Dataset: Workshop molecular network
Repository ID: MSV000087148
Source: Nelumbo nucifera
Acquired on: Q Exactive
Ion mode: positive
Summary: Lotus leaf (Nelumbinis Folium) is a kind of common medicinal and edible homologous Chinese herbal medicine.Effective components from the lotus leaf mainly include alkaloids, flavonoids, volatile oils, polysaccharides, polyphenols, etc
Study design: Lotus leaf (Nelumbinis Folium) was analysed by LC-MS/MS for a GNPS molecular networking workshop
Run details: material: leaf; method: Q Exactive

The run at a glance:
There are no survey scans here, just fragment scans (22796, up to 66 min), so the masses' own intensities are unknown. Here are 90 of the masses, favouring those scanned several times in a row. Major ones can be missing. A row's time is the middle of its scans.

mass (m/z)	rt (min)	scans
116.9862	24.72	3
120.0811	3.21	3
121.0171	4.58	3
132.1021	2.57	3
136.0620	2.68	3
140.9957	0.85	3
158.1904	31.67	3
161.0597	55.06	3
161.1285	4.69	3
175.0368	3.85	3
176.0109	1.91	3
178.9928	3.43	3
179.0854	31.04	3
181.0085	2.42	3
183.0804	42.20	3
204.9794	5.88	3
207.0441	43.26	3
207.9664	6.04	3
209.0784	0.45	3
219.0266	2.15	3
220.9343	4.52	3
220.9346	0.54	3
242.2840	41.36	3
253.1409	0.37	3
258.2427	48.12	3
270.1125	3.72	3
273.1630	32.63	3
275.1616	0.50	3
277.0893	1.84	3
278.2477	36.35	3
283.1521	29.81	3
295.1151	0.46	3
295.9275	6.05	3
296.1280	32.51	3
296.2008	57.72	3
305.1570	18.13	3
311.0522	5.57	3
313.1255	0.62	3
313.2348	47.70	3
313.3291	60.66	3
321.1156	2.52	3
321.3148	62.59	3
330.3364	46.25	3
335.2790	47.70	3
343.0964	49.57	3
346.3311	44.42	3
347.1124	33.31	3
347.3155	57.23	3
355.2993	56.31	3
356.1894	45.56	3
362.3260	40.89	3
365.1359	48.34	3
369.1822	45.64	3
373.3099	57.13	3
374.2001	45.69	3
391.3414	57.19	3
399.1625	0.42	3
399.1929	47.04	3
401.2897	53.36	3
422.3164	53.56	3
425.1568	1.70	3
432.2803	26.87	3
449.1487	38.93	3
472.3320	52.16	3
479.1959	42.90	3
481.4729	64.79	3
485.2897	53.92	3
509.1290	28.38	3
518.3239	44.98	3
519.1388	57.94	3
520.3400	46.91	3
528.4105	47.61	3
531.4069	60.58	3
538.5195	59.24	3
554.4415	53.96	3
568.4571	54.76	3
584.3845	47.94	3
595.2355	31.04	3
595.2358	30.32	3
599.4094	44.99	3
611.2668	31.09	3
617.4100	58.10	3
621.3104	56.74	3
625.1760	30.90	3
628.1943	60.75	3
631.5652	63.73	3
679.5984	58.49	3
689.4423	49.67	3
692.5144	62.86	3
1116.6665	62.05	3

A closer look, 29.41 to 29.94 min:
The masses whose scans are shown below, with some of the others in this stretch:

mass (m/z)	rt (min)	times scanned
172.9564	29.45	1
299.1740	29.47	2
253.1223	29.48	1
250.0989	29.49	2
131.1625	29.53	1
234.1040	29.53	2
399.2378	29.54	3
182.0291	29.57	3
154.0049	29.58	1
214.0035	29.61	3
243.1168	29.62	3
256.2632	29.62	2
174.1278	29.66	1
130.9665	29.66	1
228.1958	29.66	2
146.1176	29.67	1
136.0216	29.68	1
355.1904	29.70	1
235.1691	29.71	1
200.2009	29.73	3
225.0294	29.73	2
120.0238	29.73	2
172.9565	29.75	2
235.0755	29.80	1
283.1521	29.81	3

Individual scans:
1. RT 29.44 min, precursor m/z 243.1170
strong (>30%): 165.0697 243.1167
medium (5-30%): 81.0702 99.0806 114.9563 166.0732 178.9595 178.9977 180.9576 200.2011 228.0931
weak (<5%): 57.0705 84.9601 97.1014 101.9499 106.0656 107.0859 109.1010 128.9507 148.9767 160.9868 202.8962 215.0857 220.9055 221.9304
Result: Ion formula C19H15+; adduct and structure open.
Peak formulas, by exact mass: 165.0697 C13H9+ (C6H6 lost); 215.0857 C17H11+ (C2H4 lost); 228.0931 C18H12+•; 243.1167 C19H15+ precursor

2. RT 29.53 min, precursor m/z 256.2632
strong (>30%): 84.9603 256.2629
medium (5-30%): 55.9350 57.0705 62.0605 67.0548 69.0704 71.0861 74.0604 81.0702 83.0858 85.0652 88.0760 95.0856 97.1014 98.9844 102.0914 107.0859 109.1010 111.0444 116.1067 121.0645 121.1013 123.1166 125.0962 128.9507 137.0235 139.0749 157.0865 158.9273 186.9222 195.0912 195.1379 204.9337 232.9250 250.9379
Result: Ion formula C16H34NO+; adduct and structure open.
Peak formulas, by exact mass: 57.0705 C4H9+; 67.0548 C5H7+; 69.0704 C5H9+; 71.0861 C5H11+; 81.0702 C6H9+; 83.0858 C6H11+; 85.0652 C5H9O+; 95.0856 C7H11+; 97.1014 C7H13+; 107.0859 C8H11+; 109.1010 C8H13+; 121.1013 C9H13+; 123.1166 C9H15+; 125.0962 C8H13O+; 256.2629 C16H34NO+ precursor

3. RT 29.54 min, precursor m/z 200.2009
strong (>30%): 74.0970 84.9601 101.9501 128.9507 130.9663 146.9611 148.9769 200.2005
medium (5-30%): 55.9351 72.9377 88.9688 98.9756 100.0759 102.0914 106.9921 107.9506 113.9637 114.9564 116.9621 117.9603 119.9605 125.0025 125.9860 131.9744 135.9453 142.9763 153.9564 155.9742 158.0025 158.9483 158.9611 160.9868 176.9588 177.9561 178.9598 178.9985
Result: Ion C12H26NO+, likely [M+H]+ of C12H25NO; structure open. Some main peaks are unassigned, so the spectrum may be mixed.

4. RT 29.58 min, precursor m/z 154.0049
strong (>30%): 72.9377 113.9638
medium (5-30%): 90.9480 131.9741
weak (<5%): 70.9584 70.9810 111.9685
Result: Likely inorganic or metal-containing ion.

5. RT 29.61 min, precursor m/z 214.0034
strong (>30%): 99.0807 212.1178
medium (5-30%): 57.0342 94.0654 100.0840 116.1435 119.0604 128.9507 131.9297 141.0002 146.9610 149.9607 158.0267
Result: Formula: undetermined. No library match.

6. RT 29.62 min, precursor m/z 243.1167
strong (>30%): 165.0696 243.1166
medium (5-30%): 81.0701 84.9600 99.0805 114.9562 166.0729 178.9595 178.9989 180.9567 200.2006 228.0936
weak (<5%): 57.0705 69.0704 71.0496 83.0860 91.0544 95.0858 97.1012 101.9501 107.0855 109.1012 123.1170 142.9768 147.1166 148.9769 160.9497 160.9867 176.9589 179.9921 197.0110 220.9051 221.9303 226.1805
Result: Ion formula C19H15+; adduct and structure open.
Peak formulas, by exact mass: 91.0544 C7H7+; 165.0696 C13H9+ (C6H6 lost); 228.0936 C18H12+•; 243.1166 C19H15+ precursor

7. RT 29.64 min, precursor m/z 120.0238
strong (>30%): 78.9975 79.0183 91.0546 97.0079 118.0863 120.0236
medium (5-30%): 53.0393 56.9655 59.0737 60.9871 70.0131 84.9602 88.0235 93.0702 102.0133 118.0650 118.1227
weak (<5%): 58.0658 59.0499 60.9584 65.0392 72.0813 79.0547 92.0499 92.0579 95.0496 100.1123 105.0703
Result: Mass differences fit H2O to 102.0133. Formula: undetermined. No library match.

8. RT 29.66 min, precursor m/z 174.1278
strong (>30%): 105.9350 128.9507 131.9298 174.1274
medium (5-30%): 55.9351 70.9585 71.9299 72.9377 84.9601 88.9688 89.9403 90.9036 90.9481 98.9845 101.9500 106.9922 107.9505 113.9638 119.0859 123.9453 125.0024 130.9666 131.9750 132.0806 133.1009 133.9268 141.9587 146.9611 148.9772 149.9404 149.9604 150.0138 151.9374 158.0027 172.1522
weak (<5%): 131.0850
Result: Best ion formula, uncertain: C12H16N+. The call may need more than this one scan. Some main peaks are unassigned, so the spectrum may be mixed.

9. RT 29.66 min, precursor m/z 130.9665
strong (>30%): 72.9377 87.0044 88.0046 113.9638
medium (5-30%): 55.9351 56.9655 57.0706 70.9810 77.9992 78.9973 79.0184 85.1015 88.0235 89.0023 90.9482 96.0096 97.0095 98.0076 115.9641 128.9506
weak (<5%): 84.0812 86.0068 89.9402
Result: Mass differences fit C2H2O3 to 56.9655, C2H5NO2 to 55.9351. Formula: undetermined. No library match.

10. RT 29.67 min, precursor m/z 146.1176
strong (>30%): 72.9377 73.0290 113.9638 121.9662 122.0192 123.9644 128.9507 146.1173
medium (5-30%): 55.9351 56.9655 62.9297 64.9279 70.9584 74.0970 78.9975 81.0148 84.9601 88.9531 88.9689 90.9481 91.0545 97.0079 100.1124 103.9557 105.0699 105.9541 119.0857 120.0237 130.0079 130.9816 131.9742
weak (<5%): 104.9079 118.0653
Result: Best ion formula, uncertain: C7H16NO2+. Some main peaks are unassigned, so the spectrum may be mixed.

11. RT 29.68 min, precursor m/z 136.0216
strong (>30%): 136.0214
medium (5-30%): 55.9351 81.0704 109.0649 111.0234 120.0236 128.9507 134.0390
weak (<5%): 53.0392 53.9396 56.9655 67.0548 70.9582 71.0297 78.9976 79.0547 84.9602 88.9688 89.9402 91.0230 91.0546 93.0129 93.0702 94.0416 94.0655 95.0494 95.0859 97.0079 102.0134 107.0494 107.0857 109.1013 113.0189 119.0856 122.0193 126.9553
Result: Best ion formula, uncertain: C7H6NS+. The call may need more than this one scan.

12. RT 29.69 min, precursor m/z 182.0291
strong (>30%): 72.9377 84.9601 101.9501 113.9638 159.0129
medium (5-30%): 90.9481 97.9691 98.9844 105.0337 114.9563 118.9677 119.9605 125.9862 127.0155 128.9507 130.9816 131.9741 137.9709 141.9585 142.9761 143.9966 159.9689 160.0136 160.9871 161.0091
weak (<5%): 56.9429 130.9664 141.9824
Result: Likely inorganic or metal-containing ion. This scan alone may not settle the call.

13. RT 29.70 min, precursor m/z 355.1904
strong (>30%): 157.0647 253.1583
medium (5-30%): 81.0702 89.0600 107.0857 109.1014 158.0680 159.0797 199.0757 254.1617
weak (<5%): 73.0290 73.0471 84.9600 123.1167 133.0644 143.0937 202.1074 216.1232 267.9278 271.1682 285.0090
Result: Ion C22H27O4+, likely [M+H]+ of C22H26O4; structure open. Likely class: Steroids and steroid derivatives.
Structure candidates for C22H26O4 [M+H]+, most likely first: CC(=O)Oc1ccc2c(c1)CCC1C2=CCC2(C)C(OC(C)=O)CCC12 (0.22); other (0.78)
Peak formulas, by exact mass: 73.0290 C3H5O2+; 81.0702 C6H9+; 107.0857 C8H11+; 109.1014 C8H13+; 123.1167 C9H15+; 133.0644 C9H9O+; 157.0647 C11H9O+; 159.0797 C11H11O+; 199.0757 C13H11O2+; 253.1583 C18H21O+

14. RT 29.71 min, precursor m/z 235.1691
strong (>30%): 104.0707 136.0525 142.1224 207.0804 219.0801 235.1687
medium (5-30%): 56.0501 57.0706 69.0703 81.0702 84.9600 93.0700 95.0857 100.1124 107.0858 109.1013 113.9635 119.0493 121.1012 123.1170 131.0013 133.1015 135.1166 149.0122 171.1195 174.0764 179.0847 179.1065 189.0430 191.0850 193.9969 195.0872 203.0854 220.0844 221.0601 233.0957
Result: Ion C15H23O2+, likely [M+H]+ of C15H22O2; structure open.

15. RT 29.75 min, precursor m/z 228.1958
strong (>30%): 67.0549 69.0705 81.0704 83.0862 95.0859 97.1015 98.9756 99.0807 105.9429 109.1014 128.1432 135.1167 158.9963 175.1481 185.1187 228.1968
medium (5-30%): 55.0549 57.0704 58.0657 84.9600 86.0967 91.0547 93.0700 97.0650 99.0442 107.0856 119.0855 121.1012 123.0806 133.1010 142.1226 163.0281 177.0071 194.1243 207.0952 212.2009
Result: Ion formula C13H26NO2+; adduct and structure open.
Peak formulas, by exact mass: 55.0549 C4H7+; 57.0704 C4H9+; 67.0549 C5H7+; 69.0705 C5H9+; 81.0704 C6H9+; 83.0862 C6H11+; 91.0547 C7H7+; 93.0700 C7H9+; 95.0859 C7H11+; 97.0650 C6H9O+; 97.1015 C7H13+; 99.0442 C5H7O2+; 99.0807 C6H11O+; 107.0856 C8H11+; 109.1014 C8H13+; 119.0855 C9H11+; 121.1012 C9H13+; 123.0806 C8H11O+; 133.1010 C10H13+; 135.1167 C10H15+; 175.1481 C13H19+ (2 H2O + NH3 lost); 228.1968 C13H26NO2+ precursor

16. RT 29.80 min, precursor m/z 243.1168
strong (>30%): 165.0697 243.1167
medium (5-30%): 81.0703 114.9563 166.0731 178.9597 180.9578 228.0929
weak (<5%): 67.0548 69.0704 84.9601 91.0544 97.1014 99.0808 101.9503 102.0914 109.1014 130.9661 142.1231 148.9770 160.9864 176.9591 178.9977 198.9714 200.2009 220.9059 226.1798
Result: Ion formula C19H15+; adduct and structure open.
Peak formulas, by exact mass: 67.0548 C5H7+; 91.0544 C7H7+; 165.0697 C13H9+ (C6H6 lost); 228.0929 C18H12+•; 243.1167 C19H15+ precursor

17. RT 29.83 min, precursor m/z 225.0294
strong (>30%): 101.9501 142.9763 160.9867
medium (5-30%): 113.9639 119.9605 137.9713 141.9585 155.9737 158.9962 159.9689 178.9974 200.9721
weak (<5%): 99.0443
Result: Likely inorganic or metal-containing ion.

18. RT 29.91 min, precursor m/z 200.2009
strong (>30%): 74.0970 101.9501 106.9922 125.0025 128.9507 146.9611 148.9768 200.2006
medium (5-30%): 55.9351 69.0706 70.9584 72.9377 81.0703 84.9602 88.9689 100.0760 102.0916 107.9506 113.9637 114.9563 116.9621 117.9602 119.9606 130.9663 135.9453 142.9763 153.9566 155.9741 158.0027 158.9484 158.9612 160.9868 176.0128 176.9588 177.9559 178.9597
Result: Ion C12H26NO+, likely [M+H]+ of C12H25NO; structure open. Some main peaks are unassigned, so the spectrum may be mixed.

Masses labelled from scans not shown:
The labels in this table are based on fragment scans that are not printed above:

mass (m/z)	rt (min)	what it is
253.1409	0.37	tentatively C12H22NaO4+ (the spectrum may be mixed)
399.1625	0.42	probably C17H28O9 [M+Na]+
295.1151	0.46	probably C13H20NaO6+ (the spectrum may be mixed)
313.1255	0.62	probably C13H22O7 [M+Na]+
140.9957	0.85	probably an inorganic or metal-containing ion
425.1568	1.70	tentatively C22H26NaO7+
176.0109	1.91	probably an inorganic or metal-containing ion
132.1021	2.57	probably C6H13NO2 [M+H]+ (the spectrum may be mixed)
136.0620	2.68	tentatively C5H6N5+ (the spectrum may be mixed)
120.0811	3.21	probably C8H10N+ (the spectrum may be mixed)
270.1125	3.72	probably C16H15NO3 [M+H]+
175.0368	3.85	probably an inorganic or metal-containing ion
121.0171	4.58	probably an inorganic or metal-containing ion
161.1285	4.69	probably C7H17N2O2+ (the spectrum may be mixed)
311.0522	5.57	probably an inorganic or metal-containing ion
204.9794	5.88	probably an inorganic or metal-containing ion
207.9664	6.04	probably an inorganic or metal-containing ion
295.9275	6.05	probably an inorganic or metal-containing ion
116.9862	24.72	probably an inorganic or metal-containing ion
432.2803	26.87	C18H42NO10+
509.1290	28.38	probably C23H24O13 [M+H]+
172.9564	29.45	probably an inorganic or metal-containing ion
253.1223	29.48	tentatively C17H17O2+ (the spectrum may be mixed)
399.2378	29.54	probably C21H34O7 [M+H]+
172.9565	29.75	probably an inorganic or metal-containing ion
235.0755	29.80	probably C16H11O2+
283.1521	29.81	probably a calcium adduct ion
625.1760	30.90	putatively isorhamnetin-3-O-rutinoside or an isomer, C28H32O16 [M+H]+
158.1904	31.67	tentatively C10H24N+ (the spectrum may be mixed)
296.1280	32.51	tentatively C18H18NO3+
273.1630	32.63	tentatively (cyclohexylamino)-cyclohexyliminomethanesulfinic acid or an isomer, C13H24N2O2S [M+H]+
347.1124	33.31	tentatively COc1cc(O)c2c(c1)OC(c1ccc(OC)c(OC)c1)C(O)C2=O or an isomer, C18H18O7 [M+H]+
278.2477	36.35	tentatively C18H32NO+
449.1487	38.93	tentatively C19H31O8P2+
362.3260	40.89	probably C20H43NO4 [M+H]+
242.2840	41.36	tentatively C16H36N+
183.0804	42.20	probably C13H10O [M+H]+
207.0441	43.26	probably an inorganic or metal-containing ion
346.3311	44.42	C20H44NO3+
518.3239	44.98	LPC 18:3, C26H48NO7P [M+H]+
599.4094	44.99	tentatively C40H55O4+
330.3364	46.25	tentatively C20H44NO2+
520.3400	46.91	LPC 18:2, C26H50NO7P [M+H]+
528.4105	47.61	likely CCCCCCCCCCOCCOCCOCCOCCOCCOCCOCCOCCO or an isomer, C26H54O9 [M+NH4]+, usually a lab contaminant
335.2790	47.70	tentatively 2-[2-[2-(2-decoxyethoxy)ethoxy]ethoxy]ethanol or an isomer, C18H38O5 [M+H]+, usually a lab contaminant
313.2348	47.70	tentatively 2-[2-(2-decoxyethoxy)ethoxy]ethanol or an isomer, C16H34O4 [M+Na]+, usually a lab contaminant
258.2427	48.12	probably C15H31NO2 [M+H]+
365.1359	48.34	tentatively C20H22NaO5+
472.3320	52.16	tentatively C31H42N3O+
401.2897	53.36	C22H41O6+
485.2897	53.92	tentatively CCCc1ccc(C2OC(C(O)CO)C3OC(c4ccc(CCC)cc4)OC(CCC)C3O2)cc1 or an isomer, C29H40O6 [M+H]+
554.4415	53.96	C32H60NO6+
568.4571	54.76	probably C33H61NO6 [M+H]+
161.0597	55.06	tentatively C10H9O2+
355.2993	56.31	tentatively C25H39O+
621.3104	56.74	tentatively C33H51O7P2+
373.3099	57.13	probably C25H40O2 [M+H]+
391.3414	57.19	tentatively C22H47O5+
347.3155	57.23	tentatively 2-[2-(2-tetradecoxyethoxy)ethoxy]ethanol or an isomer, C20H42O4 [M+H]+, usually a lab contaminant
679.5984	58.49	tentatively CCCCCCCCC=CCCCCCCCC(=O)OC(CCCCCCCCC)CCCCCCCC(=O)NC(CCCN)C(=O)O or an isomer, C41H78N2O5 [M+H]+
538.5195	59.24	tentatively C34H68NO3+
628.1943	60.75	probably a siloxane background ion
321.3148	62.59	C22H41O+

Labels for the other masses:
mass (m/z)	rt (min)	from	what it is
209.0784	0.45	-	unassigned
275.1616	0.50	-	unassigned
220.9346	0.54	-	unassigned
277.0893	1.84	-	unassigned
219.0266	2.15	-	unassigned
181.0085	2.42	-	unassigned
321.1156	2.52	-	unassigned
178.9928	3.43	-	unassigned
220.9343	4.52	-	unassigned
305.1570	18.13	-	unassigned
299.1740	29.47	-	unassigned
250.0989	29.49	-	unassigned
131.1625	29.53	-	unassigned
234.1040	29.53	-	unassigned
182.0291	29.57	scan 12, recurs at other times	probably an inorganic or metal-containing ion (perhaps background, or a peak's tail)
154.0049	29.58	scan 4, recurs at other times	probably an inorganic or metal-containing ion (perhaps background, or a peak's tail)
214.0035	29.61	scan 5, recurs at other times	unassigned (perhaps background, or a peak's tail)
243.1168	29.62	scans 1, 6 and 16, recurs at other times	C19H15+ (perhaps background, or a peak's tail)
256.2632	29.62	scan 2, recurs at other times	C16H34NO+ (perhaps background, or a peak's tail)
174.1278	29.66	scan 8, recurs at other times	tentatively C12H16N+ (the spectrum may be mixed) (perhaps background, or a peak's tail)
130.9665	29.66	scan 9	unassigned
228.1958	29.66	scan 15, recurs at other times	C13H26NO2+ (perhaps background, or a peak's tail)
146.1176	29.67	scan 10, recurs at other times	tentatively C7H16NO2+ (the spectrum may be mixed) (perhaps background, or a peak's tail)
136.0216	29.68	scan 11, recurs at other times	tentatively C7H6NS+ (perhaps background, or a peak's tail)
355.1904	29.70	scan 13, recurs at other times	probably C22H26O4 [M+H]+ (perhaps background, or a peak's tail)
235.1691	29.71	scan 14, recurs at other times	probably C15H22O2 [M+H]+ (perhaps background, or a peak's tail)
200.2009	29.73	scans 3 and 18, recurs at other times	probably C12H25NO [M+H]+ (the spectrum may be mixed) (perhaps background, or a peak's tail)
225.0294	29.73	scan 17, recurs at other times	probably an inorganic or metal-containing ion (perhaps background, or a peak's tail)
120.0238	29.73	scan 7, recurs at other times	unassigned (perhaps background, or a peak's tail)
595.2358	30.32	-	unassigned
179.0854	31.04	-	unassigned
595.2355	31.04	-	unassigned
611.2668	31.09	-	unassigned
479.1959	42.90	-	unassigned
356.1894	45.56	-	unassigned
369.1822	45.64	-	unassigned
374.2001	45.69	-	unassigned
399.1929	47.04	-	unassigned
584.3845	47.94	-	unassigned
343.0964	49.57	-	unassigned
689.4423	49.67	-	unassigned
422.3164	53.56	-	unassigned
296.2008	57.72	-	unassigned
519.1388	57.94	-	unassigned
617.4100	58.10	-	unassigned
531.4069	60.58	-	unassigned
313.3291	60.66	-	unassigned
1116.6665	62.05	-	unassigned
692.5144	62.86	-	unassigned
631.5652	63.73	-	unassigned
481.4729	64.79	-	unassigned